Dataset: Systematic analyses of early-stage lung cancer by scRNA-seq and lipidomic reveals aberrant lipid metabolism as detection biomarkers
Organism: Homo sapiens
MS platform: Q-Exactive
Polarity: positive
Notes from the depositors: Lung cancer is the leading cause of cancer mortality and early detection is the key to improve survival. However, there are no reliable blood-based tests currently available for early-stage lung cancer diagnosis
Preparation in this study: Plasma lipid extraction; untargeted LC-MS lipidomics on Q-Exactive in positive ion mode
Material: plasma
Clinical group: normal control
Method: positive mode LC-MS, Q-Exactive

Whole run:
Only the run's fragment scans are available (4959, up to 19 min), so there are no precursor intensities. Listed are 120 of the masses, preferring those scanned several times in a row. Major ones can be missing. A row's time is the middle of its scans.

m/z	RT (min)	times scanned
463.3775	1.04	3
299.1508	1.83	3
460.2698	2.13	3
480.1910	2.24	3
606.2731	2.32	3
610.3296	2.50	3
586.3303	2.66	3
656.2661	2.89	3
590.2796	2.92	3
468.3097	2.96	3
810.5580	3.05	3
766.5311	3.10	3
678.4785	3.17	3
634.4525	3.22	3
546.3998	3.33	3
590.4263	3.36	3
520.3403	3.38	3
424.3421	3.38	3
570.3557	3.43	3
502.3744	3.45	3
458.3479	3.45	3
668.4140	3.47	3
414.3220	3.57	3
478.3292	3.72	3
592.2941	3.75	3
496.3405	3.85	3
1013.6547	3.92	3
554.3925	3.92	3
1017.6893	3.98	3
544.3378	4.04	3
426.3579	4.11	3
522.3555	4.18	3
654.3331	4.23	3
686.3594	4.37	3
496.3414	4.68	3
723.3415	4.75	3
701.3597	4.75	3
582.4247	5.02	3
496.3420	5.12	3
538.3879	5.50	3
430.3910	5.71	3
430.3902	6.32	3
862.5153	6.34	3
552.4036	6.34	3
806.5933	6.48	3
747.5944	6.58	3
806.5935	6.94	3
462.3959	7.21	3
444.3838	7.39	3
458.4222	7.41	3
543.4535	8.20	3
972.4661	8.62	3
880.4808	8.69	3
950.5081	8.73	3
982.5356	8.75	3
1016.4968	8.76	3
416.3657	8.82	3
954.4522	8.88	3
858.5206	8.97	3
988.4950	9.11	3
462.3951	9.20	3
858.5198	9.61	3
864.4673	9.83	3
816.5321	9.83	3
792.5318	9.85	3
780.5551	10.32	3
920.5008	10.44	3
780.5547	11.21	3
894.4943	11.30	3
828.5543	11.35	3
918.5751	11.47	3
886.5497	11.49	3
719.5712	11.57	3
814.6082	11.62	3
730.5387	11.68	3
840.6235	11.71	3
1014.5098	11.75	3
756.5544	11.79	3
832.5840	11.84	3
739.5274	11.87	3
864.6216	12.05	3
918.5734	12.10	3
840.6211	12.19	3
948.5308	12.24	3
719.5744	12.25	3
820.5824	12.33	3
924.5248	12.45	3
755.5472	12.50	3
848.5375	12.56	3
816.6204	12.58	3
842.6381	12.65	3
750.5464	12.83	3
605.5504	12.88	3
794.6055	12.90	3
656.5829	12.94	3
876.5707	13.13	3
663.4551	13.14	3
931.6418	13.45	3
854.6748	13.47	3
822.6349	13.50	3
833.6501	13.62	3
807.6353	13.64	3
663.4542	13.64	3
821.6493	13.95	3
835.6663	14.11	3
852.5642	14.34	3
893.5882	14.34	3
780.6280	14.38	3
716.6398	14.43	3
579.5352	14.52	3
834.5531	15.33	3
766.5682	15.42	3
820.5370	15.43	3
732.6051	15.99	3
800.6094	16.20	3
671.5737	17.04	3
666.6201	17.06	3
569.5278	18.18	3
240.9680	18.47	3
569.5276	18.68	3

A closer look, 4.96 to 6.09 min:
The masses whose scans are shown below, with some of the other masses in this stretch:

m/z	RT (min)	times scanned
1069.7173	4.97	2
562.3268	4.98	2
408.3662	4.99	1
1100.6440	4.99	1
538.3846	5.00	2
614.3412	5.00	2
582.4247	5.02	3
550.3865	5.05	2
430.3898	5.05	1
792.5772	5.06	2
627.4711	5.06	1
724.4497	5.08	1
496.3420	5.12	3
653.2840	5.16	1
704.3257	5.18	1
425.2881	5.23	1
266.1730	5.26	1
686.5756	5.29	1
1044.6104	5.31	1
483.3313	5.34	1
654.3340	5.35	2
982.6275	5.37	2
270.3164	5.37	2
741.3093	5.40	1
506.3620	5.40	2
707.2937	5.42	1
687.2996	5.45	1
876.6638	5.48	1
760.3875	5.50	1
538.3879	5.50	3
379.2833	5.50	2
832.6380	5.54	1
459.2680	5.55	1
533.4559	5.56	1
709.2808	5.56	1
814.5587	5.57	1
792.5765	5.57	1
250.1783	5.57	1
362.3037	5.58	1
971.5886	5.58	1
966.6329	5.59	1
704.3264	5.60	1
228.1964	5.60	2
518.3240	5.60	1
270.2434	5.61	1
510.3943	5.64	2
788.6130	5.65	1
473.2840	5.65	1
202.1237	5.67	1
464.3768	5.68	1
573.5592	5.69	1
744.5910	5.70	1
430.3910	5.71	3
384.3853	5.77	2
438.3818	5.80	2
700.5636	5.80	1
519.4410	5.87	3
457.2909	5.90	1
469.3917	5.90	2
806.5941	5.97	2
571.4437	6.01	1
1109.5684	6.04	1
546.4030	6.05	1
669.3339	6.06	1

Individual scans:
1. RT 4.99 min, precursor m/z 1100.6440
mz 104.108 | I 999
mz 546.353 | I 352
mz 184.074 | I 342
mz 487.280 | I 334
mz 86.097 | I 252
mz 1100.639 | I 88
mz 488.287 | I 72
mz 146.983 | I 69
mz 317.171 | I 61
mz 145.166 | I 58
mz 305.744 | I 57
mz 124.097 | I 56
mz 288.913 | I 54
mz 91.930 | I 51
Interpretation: Fragments with one fitting formula: 104.108 C5H14NO+, 86.097 C5H12N+.

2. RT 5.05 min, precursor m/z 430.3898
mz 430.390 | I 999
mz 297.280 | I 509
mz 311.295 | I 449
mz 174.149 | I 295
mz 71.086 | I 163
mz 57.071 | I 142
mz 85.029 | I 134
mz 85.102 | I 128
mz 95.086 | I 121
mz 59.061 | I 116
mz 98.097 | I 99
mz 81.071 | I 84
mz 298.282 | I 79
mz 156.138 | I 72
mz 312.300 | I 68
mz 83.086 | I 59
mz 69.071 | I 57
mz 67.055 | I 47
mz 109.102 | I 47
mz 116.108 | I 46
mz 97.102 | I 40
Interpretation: Likely formula C25H51NO4 ([M+H]+, ion C25H52NO4+). Likely class: Fatty Acyls.
Fragment ions: m/z 430.390 C25H52NO4+ (precursor); m/z 311.295 C20H39O2+; m/z 297.280 C19H37O2+; m/z 174.149 C9H20NO2+; m/z 156.138 C9H18NO+; m/z 116.108 C6H14NO+; m/z 109.102 C8H13+; m/z 98.097 C6H12N+; m/z 97.102 C7H13+; m/z 95.086 C7H11+; m/z 85.102 C6H13+; m/z 85.029 C4H5O2+; m/z 83.086 C6H11+; m/z 81.071 C6H9+; m/z 71.086 C5H11+; m/z 69.071 C5H9+; m/z 67.055 C5H7+; m/z 57.071 C4H9+

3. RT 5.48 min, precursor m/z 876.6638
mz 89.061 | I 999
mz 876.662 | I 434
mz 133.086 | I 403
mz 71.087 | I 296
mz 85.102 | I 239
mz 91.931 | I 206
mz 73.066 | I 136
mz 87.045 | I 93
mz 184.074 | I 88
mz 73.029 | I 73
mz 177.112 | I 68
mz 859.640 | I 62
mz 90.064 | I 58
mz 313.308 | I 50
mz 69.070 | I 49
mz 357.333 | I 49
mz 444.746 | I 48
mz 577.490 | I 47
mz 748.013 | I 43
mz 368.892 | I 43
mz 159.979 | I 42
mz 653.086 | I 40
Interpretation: [M+NH4]+ of C44H90O15; probably CCCCCCCCCCCCCCCCOCCOCCOCCOCCOCCOCCOCCOCCOCCOCCOCCOCCOCCOCCO or a near isomer.
Fragment ions: m/z 876.662 C44H94NO15+ (precursor); m/z 859.640 C44H91O15+ (NH3 lost); m/z 177.112 C8H17O4+; m/z 133.086 C6H13O3+; m/z 89.061 C4H9O2+; m/z 87.045 C4H7O2+; m/z 85.102 C6H13+; m/z 73.066 C4H9O+; m/z 73.029 C3H5O2+; m/z 71.087 C5H11+; m/z 69.070 C5H9+

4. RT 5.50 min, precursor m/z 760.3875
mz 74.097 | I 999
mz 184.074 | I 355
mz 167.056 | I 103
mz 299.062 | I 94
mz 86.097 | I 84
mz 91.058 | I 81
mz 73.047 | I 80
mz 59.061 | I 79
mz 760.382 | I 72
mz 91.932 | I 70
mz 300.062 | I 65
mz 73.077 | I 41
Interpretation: Fragments with one fitting formula: 86.097 C5H12N+, 74.097 C4H12N+, 59.061 C2H7N2+.

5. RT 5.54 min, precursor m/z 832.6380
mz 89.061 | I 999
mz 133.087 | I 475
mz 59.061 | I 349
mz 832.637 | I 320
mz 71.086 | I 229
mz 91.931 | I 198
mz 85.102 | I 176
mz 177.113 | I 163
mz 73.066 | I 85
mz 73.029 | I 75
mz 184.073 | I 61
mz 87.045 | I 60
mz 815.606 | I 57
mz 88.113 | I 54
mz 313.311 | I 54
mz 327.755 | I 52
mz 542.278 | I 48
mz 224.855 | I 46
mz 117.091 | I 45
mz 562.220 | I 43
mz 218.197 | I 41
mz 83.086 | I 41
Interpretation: [M+NH4]+ of C42H86O14; probably CCCCCCCCCCCCCCCCOCCOCCOCCOCCOCCOCCOCCOCCOCCOCCOCCOCCOCCO or a near isomer.
Fragment ions: m/z 832.637 C42H90NO14+ (precursor); m/z 313.311 C20H41O2+; m/z 177.113 C8H17O4+; m/z 133.087 C6H13O3+; m/z 117.091 C6H13O2+; m/z 89.061 C4H9O2+; m/z 87.045 C4H7O2+; m/z 85.102 C6H13+; m/z 83.086 C6H11+; m/z 73.066 C4H9O+; m/z 73.029 C3H5O2+; m/z 71.086 C5H11+

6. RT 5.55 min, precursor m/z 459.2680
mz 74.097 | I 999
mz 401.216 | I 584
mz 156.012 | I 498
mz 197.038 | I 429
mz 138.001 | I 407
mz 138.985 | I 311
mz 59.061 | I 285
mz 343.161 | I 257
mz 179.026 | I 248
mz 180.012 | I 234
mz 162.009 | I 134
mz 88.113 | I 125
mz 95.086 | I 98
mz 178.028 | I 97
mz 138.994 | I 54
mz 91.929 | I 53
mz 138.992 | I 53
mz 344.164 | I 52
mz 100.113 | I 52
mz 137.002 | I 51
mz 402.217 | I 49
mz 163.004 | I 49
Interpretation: Fragments with one fitting formula: 100.113 C6H14N+, 95.086 C7H11+, 88.113 C5H14N+, 74.097 C4H12N+, 59.061 C2H7N2+.

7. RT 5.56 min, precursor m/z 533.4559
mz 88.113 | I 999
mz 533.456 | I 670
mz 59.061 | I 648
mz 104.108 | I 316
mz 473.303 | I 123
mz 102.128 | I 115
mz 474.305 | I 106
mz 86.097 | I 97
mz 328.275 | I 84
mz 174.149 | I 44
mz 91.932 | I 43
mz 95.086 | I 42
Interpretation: Ion formula C32H62NaO4+; adduct and structure open. Another ion of the same compound would help confirm this. Much of the strong signal is not assigned to this ion.

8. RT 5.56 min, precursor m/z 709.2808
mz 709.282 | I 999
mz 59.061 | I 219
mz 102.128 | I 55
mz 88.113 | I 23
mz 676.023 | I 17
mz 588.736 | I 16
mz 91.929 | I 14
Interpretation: Fragments with one fitting formula: 102.128 C6H16N+, 88.113 C5H14N+, 59.061 C2H7N2+.

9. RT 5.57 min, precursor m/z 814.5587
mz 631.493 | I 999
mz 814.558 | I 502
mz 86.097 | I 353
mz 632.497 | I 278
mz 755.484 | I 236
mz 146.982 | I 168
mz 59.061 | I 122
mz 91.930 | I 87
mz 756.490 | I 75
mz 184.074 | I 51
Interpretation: Probably PC 34:1;O2, C42H82NO10P, as [M+Na]+.
Fragment ions: m/z 814.558 C42H82NNaO10P+ (precursor); m/z 755.484 C39H73NaO10P+ (C3H9N lost); m/z 146.982 C2H5NaO4P+; m/z 86.097 C5H12N+

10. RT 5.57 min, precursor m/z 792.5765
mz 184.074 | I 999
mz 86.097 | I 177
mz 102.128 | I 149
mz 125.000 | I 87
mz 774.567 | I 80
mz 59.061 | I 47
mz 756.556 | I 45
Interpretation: Comes out with scan 9, and the two masses fit one molecule, C42H82NO10P, as [M+Na]+ there and [M+H]+ here. Lipid PC 34:1;O2 (C42H82NO10P, [M+H]+); chains and positions are not fixed.
Fragment ions: m/z 774.567 C42H81NO9P+ (H2O lost); m/z 756.556 C42H79NO8P+ (2 H2O lost); m/z 184.074 C5H15NO4P+; m/z 125.000 C2H6O4P+; m/z 102.128 C6H16N+; m/z 86.097 C5H12N+

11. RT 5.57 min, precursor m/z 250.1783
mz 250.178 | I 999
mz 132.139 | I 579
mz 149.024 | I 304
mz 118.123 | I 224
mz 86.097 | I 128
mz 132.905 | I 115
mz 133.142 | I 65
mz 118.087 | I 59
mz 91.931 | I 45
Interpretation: Likely formula C13H25NO2 ([M+Na]+, ion C13H25NNaO2+). Another ion of the same compound would help confirm this.
Fragment ions: m/z 250.178 C13H25NNaO2+ (precursor); m/z 132.139 C7H18NO+; m/z 118.123 C6H16NO+; m/z 118.087 C5H12NO2+; m/z 86.097 C5H12N+

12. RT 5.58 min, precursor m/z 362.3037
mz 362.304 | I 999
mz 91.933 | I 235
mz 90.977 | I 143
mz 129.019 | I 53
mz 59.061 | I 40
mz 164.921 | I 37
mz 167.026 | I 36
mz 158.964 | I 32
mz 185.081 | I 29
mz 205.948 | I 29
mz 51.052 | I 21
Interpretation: Ion formula C21H41NNaO2+; adduct and structure open. Another ion of the same compound would help confirm this.

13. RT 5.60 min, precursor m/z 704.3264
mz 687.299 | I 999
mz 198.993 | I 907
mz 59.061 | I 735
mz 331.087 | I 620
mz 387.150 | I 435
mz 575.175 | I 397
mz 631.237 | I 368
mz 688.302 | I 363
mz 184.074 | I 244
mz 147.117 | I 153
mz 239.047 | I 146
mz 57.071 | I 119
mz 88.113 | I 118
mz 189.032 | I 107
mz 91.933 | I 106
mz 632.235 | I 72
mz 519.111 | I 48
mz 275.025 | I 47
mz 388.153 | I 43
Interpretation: Neutral losses: NH3 to 687.299. Tentative formulas, best first: C38H44F2N5O6+ 0.84. Assuming C38H44F2N5O6+: fragments: 687.299 C38H41F2N4O6+, 632.235 C33H32F2N5O6+, 631.237 C34H33F2N4O6+, 575.175 C30H25F2N4O6+, 519.111 C26H17F2N4O6+, 147.117 C11H15+, 88.113 C5H14N+, 59.061 C2H7N2+, 57.071 C4H9+.

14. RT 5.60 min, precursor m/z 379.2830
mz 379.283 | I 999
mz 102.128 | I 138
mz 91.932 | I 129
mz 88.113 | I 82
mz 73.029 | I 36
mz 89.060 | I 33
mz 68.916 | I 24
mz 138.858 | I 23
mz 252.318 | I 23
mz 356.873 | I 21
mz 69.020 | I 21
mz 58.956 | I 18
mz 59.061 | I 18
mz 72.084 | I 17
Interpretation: Fragments with one fitting formula: 102.128 C6H16N+, 89.060 C4H9O2+, 88.113 C5H14N+, 73.029 C3H5O2+, 59.061 C2H7N2+.

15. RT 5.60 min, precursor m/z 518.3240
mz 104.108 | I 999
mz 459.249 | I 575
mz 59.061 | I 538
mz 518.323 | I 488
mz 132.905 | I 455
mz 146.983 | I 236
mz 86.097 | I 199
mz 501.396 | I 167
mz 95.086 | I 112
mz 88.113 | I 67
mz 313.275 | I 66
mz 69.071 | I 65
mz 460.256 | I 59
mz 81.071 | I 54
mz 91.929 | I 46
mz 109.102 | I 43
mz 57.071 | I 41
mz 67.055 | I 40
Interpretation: A weak lead: LPC 16:0, C24H50NO7P, [M+Na]+.
Fragment ions: m/z 518.323 C24H50NNaO7P+ (precursor); m/z 459.249 C21H41NaO7P+ (C3H9N lost); m/z 313.275 C19H37O3+; m/z 146.983 C2H5NaO4P+; m/z 109.102 C8H13+; m/z 104.108 C5H14NO+; m/z 95.086 C7H11+; m/z 88.113 C5H14N+; m/z 86.097 C5H12N+; m/z 81.071 C6H9+; m/z 69.071 C5H9+; m/z 67.055 C5H7+; m/z 57.071 C4H9+

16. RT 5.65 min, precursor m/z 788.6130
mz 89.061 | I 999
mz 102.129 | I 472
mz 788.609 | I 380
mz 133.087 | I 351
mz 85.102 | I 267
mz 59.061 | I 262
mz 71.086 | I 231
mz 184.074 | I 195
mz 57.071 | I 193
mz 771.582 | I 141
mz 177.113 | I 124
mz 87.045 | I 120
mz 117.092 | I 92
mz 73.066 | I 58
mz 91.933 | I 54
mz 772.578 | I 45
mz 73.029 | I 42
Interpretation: Ion formula probably C40H86NO13+.
Fragment ions: m/z 788.609 C40H86NO13+ (precursor); m/z 772.578 C39H82NO13+ (CH4 lost); m/z 771.582 C40H83O13+ (NH3 lost); m/z 177.113 C8H17O4+; m/z 133.087 C6H13O3+; m/z 117.092 C6H13O2+; m/z 89.061 C4H9O2+; m/z 87.045 C4H7O2+; m/z 85.102 C6H13+; m/z 73.066 C4H9O+; m/z 73.029 C3H5O2+; m/z 71.086 C5H11+; m/z 57.071 C4H9+

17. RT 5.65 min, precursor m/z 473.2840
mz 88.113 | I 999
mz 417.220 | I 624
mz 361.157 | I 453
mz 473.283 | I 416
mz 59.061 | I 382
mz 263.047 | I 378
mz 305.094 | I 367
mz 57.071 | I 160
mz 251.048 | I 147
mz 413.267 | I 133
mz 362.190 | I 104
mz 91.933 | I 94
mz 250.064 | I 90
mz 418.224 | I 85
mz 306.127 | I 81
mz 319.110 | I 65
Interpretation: Neutral losses: C2H4O2 to 413.267. Fragments with one fitting formula: 88.113 C5H14N+, 59.061 C2H7N2+, 57.071 C4H9+.

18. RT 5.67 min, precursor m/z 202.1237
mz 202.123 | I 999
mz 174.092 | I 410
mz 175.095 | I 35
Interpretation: Tentatively 6-ethoxy-2,4-dimethylquinoline, CCOc1ccc2nc(C)cc(C)c2c1 (C13H15NO, [M+H]+). Likely class: Quinolines and derivatives.
Fragment ions: m/z 202.123 C13H16NO+ (precursor); m/z 174.092 C11H12NO+ (C2H4 lost)
Chance of each structure for C13H15NO [M+H]+: 6-ethoxy-2,4-dimethylquinoline, CCOc1ccc2nc(C)cc(C)c2c1 (67%); something else (33%)

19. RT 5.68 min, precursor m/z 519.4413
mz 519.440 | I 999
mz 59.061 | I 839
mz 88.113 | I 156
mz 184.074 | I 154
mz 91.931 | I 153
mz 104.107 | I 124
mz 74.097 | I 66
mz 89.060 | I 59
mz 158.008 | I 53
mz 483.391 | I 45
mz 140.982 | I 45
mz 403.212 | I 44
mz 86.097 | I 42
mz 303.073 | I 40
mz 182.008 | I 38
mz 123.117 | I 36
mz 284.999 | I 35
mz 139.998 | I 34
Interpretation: Ion formula C31H60NaO4+; adduct and structure open. Another ion of the same compound would help confirm this. Much of the strong signal is not assigned to this ion.

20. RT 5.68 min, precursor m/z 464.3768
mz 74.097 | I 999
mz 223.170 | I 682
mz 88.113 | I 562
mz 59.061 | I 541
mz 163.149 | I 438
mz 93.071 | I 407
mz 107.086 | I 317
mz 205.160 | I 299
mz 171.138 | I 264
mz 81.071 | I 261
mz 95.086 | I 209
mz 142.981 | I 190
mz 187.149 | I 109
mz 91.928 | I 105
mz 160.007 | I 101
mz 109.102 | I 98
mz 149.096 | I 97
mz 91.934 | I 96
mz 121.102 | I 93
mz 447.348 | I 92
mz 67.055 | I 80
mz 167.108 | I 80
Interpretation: Ion formula probably C28H50NO4+. This scan alone may not settle the call.
Fragment ions: m/z 447.348 C28H47O4+ (NH3 lost); m/z 223.170 C14H23O2+; m/z 205.160 C14H21O+; m/z 187.149 C14H19+; m/z 171.138 C10H19O2+; m/z 167.108 C10H15O2+; m/z 163.149 C12H19+; m/z 149.096 C10H13O+; m/z 121.102 C9H13+; m/z 109.102 C8H13+; m/z 107.086 C8H11+; m/z 95.086 C7H11+; m/z 93.071 C7H9+; m/z 88.113 C5H14N+; m/z 81.071 C6H9+; m/z 74.097 C4H12N+; m/z 67.055 C5H7+

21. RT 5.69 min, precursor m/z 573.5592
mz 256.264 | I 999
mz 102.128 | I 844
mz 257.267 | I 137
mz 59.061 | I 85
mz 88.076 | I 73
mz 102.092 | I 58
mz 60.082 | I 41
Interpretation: Fragments with one fitting formula: 102.128 C6H16N+, 88.076 C4H10NO+, 59.061 C2H7N2+. Tentative formulas, best first: C34H73N2O4+ 0.11.

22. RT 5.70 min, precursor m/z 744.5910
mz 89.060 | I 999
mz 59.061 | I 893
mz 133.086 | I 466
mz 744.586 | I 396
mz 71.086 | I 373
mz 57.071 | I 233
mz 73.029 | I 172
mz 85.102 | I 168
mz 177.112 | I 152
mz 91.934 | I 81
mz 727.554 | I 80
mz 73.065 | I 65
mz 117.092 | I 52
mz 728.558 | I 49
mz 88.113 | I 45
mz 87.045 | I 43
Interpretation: Fragments with one fitting formula: 89.060 C4H9O2+, 85.102 C6H13+, 73.029 C3H5O2+, 71.086 C5H11+, 59.061 C2H7N2+, 57.071 C4H9+.

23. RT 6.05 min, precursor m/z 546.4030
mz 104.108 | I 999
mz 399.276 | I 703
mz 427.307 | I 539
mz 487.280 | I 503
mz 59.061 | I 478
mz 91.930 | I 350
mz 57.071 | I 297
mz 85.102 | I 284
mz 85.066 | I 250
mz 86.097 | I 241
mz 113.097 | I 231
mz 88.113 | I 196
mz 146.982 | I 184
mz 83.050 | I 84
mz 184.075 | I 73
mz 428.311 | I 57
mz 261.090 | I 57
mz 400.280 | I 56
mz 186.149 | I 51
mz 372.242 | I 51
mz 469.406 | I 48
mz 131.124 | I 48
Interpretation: Fragments with one fitting formula: 104.108 C5H14NO+, 88.113 C5H14N+, 86.097 C5H12N+, 85.102 C6H13+, 59.061 C2H7N2+, 57.071 C4H9+.

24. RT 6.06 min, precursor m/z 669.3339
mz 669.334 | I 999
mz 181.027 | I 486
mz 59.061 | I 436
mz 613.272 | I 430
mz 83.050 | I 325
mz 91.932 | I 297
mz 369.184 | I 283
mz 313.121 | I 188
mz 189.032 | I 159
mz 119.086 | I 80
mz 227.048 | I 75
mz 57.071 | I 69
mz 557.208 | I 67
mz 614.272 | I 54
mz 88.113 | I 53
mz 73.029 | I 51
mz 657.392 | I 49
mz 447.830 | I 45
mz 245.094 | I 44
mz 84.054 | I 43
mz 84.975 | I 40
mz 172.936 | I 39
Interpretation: Neutral losses: C4H8 to 613.272. Fragments with one fitting formula: 88.113 C5H14N+, 73.029 C3H5O2+, 59.061 C2H7N2+, 57.071 C4H9+.

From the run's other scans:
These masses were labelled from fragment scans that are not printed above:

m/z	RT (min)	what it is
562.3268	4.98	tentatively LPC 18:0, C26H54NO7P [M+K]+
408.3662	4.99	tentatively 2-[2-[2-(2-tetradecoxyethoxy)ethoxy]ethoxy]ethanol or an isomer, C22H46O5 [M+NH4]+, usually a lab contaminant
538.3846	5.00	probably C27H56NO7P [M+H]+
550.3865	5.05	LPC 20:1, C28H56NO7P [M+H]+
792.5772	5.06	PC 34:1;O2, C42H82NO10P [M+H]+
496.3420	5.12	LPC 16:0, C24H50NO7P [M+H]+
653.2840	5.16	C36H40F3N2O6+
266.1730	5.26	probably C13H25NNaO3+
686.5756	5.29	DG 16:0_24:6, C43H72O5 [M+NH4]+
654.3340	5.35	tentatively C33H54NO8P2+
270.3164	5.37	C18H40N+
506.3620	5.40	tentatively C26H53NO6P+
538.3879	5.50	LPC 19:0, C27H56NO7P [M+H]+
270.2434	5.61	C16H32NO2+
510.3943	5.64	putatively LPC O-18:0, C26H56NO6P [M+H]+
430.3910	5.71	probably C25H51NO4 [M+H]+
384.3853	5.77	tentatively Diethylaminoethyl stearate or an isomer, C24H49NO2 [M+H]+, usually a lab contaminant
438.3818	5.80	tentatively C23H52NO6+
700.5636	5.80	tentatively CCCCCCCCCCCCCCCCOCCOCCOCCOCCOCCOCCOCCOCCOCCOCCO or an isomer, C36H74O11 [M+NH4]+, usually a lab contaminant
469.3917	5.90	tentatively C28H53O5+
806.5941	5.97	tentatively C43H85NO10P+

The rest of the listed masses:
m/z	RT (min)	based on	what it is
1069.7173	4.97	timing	probably [2M+Na]+ of the molecule that gives 562.3268 (tentatively LPC 18:0)
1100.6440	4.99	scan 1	not assigned
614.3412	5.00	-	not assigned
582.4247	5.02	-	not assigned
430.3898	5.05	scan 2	probably C25H51NO4 [M+H]+
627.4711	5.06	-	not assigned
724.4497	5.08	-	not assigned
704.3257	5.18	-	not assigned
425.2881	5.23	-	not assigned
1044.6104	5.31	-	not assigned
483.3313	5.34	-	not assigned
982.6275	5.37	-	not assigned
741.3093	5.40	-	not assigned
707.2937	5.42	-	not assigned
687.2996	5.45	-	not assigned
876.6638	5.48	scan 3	likely CCCCCCCCCCCCCCCCOCCOCCOCCOCCOCCOCCOCCOCCOCCOCCOCCOCCOCCOCCO or an isomer, C44H90O15 [M+NH4]+, usually a lab contaminant
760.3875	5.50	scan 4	not assigned
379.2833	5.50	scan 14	not assigned
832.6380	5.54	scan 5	likely CCCCCCCCCCCCCCCCOCCOCCOCCOCCOCCOCCOCCOCCOCCOCCOCCOCCOCCO or an isomer, C42H86O14 [M+NH4]+, usually a lab contaminant
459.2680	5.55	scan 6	not assigned
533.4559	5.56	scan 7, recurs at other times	probably C32H62NaO4+ (the spectrum may be mixed) (perhaps background, or a peak's tail)
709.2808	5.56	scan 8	not assigned
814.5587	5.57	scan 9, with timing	probably [M+Na]+ of the molecule that gives 792.5765 (PC 34:1;O2)
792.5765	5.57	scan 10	PC 34:1;O2, C42H82NO10P [M+H]+
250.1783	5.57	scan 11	probably C13H25NO2 [M+Na]+
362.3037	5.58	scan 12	probably C21H41NNaO2+
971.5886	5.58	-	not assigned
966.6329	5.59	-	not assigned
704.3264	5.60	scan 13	not assigned
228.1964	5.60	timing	probably [M+H]+ of the molecule that gives 250.1783 (C13H25NO2)
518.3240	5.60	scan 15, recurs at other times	tentatively LPC 16:0, C24H50NO7P [M+Na]+ (perhaps background, or a peak's tail)
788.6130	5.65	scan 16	tentatively C40H86NO13+
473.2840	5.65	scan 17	not assigned
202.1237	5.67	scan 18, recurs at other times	tentatively 6-ethoxy-2,4-dimethylquinoline, C13H15NO [M+H]+ (perhaps background, or a peak's tail)
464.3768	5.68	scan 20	tentatively C28H50NO4+
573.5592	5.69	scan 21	not assigned
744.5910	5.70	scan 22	not assigned
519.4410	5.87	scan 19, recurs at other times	probably C31H60NaO4+ (the spectrum may be mixed) (perhaps background, or a peak's tail)
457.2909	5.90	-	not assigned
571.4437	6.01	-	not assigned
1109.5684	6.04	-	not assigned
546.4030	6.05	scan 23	not assigned
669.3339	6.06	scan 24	not assigned

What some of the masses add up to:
- At 4.98 min, 2 masses probably come from one molecule, tentatively LPC 18:0 (C26H54NO7P): 562.3268 [M+K]+ and 1069.7173 [2M+Na]+.
- At 5.57 min, 2 masses probably come from one molecule, PC 34:1;O2 (C42H82NO10P): 792.5765 [M+H]+ and 814.5587 [M+Na]+.
- At 5.57 min, 2 masses probably come from one molecule, C13H25NO2: 250.1783 [M+Na]+ and 228.1964 [M+H]+.